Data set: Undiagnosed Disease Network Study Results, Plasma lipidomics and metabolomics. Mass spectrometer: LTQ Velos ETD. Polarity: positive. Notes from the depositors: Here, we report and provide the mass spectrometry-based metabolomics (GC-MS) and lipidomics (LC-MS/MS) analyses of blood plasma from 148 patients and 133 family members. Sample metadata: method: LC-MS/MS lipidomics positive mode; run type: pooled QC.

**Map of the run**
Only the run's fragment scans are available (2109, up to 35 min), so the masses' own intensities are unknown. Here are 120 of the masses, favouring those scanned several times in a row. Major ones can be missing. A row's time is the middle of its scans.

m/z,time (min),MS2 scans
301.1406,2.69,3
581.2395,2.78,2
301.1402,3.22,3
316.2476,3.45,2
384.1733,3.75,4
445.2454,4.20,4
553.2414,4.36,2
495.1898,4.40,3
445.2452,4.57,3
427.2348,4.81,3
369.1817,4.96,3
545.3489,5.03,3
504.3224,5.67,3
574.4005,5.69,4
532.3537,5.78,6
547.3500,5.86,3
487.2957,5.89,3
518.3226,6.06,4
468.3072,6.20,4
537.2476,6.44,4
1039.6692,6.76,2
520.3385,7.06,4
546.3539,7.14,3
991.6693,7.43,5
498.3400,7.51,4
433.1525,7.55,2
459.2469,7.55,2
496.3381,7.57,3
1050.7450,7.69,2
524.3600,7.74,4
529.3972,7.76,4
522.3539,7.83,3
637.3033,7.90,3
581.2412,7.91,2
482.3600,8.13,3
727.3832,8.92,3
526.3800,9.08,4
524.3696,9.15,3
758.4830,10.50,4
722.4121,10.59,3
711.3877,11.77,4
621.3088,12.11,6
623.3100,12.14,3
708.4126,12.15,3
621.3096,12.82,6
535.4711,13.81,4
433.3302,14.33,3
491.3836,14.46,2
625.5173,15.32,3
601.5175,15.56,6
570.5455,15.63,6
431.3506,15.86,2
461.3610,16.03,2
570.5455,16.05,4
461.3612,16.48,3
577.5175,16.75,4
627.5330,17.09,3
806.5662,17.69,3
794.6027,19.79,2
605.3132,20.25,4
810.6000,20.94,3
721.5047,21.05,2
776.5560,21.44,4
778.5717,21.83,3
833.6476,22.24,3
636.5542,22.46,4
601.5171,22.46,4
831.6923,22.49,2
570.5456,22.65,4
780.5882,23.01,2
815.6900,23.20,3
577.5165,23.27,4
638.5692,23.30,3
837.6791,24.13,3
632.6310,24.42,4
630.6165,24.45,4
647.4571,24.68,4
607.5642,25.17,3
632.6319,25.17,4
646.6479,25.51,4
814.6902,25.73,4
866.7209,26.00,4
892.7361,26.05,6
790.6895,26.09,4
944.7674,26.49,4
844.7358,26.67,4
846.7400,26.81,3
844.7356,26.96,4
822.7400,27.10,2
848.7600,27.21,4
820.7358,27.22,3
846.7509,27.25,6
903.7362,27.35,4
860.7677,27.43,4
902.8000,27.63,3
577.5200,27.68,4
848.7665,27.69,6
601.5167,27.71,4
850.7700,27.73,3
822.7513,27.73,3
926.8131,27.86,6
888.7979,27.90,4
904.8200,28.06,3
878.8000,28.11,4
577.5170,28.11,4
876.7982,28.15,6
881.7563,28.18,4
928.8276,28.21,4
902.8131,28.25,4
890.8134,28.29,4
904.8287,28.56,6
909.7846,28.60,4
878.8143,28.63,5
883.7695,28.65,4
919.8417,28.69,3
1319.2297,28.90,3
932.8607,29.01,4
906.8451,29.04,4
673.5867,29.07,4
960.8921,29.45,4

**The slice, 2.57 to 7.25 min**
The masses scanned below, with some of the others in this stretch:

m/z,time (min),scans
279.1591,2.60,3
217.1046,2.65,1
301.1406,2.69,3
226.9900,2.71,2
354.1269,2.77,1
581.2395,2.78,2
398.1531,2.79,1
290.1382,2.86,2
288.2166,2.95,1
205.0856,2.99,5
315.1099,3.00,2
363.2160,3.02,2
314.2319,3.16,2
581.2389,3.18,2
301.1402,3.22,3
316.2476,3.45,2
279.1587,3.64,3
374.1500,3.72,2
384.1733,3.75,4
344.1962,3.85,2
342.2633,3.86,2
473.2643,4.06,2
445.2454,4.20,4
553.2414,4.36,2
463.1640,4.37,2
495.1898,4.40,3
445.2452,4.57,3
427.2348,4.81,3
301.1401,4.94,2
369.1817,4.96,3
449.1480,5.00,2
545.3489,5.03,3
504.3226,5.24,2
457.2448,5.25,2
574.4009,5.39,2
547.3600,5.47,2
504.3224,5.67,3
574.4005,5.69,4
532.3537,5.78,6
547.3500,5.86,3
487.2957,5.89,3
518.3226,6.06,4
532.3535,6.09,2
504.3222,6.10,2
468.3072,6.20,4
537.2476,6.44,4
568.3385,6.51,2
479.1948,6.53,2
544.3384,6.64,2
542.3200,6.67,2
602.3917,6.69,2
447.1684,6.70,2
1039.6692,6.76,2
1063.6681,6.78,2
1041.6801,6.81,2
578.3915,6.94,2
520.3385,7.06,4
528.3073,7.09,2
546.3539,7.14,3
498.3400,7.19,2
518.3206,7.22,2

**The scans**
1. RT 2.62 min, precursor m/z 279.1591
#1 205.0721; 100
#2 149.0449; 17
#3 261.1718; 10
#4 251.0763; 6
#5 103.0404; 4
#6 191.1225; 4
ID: The ion is C16H23O4+. This scan alone may not settle the call. Some main peaks are unassigned, so the spectrum may be mixed.

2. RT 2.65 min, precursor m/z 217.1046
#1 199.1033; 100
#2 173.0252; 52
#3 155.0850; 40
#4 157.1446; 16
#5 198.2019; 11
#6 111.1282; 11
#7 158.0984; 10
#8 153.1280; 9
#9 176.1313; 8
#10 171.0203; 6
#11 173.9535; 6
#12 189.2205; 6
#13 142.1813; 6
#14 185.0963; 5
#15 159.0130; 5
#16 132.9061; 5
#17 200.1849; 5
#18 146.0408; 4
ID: Small ions: 155.0850 C12H11+. Formula: undetermined. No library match.

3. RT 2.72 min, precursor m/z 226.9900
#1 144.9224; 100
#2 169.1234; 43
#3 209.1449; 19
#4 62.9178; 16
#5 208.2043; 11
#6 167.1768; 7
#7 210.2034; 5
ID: Reads as inorganic or metal-containing ion. This scan alone may not settle the call.

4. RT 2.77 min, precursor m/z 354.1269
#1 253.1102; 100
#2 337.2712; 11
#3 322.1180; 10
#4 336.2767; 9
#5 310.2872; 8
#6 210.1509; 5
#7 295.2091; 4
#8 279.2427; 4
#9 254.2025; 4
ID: Formula candidates: C16H21FN3O3S+, score 0.16. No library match.

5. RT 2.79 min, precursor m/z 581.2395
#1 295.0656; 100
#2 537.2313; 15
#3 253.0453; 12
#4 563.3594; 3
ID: Ion formula probably C33H33N4O6+. This scan alone may not settle the call.
Assigned peaks:
  m/z 295.0656 C11H11N4O6+
  m/z 253.0453 C10H9N2O6+

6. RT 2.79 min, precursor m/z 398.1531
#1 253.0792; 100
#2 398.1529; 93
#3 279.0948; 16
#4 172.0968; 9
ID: Likely O=C(O)COCCN1CCN(C2=Nc3ccccc3Sc3ccccc32)CC1 (C21H23N3O3S, [M+H]+).
Possible structures for C21H23N3O3S [M+H]+ (probability):
  O=C(O)COCCN1CCN(C2=Nc3ccccc3Sc3ccccc32)CC1: 0.74
  none of these: 0.26
Assigned peaks:
  m/z 398.1529 C21H24N3O3S+ (precursor)
  m/z 279.0948 C17H15N2S+
  m/z 253.0792 C15H13N2S+
  m/z 172.0968 C8H14NO3+

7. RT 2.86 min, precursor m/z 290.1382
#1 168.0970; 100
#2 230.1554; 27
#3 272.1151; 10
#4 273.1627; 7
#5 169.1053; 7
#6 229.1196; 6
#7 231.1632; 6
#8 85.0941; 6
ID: Ion formula probably C16H20NO4+. Some main peaks are unassigned, so the spectrum may be mixed.

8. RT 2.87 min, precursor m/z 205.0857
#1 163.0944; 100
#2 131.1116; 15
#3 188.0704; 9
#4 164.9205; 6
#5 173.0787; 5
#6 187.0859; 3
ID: Ion formula probably C12H13O3+. This scan alone may not settle the call.

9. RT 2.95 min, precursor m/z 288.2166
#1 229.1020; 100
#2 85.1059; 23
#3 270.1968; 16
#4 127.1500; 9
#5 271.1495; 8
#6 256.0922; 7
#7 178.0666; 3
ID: Ion formula probably C15H30NO4+. This scan alone may not settle the call. Some main peaks are unassigned, so the spectrum may be mixed.

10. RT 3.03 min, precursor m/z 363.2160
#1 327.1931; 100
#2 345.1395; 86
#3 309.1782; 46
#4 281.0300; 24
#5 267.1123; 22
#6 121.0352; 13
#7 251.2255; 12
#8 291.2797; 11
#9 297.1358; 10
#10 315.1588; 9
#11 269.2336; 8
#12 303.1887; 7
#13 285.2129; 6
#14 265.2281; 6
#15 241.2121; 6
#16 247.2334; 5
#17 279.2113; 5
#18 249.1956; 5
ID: Ion formula probably C21H31O5+. Some main peaks are unassigned, so the spectrum may be mixed.

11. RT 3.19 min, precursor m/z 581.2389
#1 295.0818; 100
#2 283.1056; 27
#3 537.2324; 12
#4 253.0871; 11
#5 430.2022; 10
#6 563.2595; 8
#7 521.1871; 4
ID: Ion formula probably C33H33N4O6+. This scan alone may not settle the call.
Assigned peaks:
  m/z 430.2022 C27H28NO4+
  m/z 295.0818 C15H11N4O3+
  m/z 283.1056 C13H17NO6+•
  m/z 253.0871 C19H11N+•

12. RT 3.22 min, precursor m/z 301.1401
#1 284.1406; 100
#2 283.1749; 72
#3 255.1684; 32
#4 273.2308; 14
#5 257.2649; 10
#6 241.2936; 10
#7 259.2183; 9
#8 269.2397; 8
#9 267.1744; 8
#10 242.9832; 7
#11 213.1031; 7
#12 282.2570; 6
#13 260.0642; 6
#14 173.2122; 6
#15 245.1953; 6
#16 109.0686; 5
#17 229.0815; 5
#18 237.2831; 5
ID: Ion formula probably C16H22NaO4+. Another ion of the same compound would help confirm this.

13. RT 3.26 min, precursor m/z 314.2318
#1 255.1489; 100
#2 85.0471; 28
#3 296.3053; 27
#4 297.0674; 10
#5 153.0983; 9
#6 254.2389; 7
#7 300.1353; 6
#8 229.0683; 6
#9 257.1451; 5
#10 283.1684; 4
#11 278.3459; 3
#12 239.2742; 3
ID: Ion formula probably C17H32NO4+. This scan alone may not settle the call.

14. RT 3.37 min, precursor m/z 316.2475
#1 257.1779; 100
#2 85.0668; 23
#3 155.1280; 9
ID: The ion is C17H34NO4+. Some main peaks are unassigned, so the spectrum may be mixed.

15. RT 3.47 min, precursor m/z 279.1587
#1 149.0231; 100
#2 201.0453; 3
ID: Likely formula C16H22O4 ([M+H]+, ion C16H23O4+). Class: Benzene and substituted derivatives.
Assigned peaks:
  m/z 149.0231 C8H5O3+

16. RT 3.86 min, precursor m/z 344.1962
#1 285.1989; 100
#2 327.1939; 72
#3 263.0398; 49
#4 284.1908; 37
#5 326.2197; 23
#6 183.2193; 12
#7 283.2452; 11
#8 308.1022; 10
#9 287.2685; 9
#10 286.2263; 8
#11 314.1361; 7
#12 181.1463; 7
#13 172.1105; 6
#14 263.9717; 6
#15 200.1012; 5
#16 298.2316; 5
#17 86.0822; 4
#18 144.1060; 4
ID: Ion formula probably C19H26N3O3+.

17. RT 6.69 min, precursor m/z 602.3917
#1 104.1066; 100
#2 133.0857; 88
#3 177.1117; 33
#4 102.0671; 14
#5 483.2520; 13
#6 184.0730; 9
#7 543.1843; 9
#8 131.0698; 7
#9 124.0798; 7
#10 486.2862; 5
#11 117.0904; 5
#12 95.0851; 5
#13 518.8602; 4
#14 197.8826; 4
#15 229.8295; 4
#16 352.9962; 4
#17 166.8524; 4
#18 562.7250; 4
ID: Small ions: 133.0857 C6H13O3+, 131.0698 C6H11O3+, 104.1066 C5H14NO+. Formula: undetermined. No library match.

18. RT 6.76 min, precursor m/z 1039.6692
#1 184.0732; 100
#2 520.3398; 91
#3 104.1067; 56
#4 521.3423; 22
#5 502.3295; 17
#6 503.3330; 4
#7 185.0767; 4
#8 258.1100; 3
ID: Ion formula probably C52H101N2O14P2+.
Assigned peaks:
  m/z 184.0732 C5H15NO4P+
  m/z 104.1067 C5H14NO+

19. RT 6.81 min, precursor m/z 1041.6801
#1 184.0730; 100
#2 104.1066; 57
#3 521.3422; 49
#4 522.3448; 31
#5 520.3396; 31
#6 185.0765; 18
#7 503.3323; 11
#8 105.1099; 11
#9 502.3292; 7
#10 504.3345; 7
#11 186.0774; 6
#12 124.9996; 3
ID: Ion formula probably C52H101N2O14P2+. What was isolated is the M+2 isotope of that ion.

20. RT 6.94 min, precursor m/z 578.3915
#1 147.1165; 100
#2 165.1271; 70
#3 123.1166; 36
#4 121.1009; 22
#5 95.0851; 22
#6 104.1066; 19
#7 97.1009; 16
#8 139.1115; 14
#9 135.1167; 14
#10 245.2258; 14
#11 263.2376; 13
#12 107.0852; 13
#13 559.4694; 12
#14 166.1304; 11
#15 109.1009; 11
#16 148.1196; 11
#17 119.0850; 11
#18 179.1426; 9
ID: Small ions: 165.1271 C11H17O+, 147.1165 C11H15+, 139.1115 C9H15O+, 135.1167 C10H15+, 123.1166 C9H15+, 121.1009 C9H13+, 119.0850 C9H11+, 109.1009 C8H13+, 107.0852 C8H11+, 104.1066 C5H14NO+, 97.1009 C7H13+, 95.0851 C7H11+. Formula: undetermined. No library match.

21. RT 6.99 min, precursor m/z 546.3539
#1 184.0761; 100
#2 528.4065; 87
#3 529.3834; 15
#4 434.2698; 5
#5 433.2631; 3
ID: The ion is C28H53NO7P+. This scan alone may not settle the call. Some main peaks are unassigned, so the spectrum may be mixed.

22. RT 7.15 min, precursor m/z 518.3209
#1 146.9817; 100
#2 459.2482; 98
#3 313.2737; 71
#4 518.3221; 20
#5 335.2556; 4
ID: A weak lead: LPC 16:0, C24H50NO7P, [M+Na]+.
Assigned peaks:
  m/z 518.3221 C24H50NNaO7P+ (precursor)
  m/z 459.2482 C21H41NaO7P+ (C3H9N lost)
  m/z 313.2737 C19H37O3+
  m/z 146.9817 C2H5NaO4P+

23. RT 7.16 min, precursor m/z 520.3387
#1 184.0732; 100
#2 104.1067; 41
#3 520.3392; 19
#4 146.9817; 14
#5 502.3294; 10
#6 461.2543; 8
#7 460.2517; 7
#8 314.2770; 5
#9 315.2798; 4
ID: A weak lead: LPC 18:2, C26H50NO7P, [M+H]+.
Assigned peaks:
  m/z 520.3392 C26H51NO7P+ (precursor)
  m/z 502.3294 C26H49NO6P+ (H2O lost)
  m/z 184.0732 C5H15NO4P+
  m/z 104.1067 C5H14NO+

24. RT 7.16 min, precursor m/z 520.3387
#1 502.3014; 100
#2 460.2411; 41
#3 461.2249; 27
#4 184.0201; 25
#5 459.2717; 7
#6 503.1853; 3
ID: The ion is C26H51NO7P+. This scan alone may not settle the call.

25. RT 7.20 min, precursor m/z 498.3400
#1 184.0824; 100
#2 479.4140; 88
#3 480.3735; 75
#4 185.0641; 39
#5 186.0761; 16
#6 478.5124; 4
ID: Ion formula probably C27H48NO7+. This scan alone may not settle the call. Some main peaks are unassigned, so the spectrum may be mixed.

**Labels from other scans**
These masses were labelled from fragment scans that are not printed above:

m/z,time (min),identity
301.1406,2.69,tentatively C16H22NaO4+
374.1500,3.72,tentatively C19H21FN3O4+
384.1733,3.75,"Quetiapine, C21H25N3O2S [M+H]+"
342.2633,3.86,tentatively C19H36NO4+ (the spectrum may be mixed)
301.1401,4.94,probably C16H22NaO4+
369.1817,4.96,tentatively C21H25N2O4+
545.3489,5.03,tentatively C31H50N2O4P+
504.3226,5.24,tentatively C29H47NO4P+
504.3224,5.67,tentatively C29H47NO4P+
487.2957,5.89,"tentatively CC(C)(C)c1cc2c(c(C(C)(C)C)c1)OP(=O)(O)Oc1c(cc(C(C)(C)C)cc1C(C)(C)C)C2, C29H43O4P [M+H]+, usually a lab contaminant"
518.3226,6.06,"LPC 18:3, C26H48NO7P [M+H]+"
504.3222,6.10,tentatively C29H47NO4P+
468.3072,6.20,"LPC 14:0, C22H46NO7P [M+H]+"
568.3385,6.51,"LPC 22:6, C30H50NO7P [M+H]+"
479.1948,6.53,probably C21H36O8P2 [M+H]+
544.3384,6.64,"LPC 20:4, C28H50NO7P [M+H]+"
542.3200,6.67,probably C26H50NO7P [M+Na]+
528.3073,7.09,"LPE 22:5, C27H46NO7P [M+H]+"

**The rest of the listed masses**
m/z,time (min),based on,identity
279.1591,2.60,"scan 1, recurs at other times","probably C16H23O4+ (the spectrum may be mixed) (perhaps background, or a peak's tail)"
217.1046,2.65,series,"probably a PEG-type polymer or detergent, in a series 44.026 Da apart in neutral mass"
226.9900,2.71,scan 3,probably an inorganic or metal-containing ion
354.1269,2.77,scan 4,unlabelled
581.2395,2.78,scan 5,tentatively C33H33N4O6+
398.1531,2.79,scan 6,"likely O=C(O)COCCN1CCN(C2=Nc3ccccc3Sc3ccccc32)CC1, C21H23N3O3S [M+H]+"
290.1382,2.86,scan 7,tentatively C16H20NO4+ (the spectrum may be mixed)
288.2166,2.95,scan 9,tentatively C15H30NO4+ (the spectrum may be mixed)
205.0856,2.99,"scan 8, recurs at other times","tentatively C12H13O3+ (perhaps background, or a peak's tail)"
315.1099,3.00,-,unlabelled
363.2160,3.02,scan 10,tentatively C21H31O5+ (the spectrum may be mixed)
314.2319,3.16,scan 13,tentatively C17H32NO4+
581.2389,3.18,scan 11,tentatively C33H33N4O6+
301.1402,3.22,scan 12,tentatively C16H22NaO4+
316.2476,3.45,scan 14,probably C17H34NO4+ (the spectrum may be mixed)
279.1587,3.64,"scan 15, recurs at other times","probably C16H22O4 [M+H]+ (perhaps background, or a peak's tail)"
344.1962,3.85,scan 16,tentatively C19H26N3O3+
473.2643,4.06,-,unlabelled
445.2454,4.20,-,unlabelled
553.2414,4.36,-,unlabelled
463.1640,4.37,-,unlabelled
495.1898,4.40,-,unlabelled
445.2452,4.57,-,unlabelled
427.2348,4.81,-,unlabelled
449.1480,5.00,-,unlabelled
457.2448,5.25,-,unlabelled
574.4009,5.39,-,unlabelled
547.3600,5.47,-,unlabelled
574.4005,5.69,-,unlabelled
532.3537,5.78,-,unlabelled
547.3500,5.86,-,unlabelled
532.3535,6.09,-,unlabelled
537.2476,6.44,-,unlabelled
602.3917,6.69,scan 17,unlabelled
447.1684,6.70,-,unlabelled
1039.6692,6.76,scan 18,tentatively C52H101N2O14P2+
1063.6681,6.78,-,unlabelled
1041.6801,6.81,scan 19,perhaps an isotope peak of C52H101N2O14P2+
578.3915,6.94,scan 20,unlabelled
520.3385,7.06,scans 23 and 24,"tentatively LPC 18:2, C26H50NO7P [M+H]+"
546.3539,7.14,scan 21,probably C28H53NO7P+ (the spectrum may be mixed)
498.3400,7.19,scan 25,tentatively C27H48NO7+ (the spectrum may be mixed)
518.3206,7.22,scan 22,"tentatively LPC 16:0, C24H50NO7P [M+Na]+"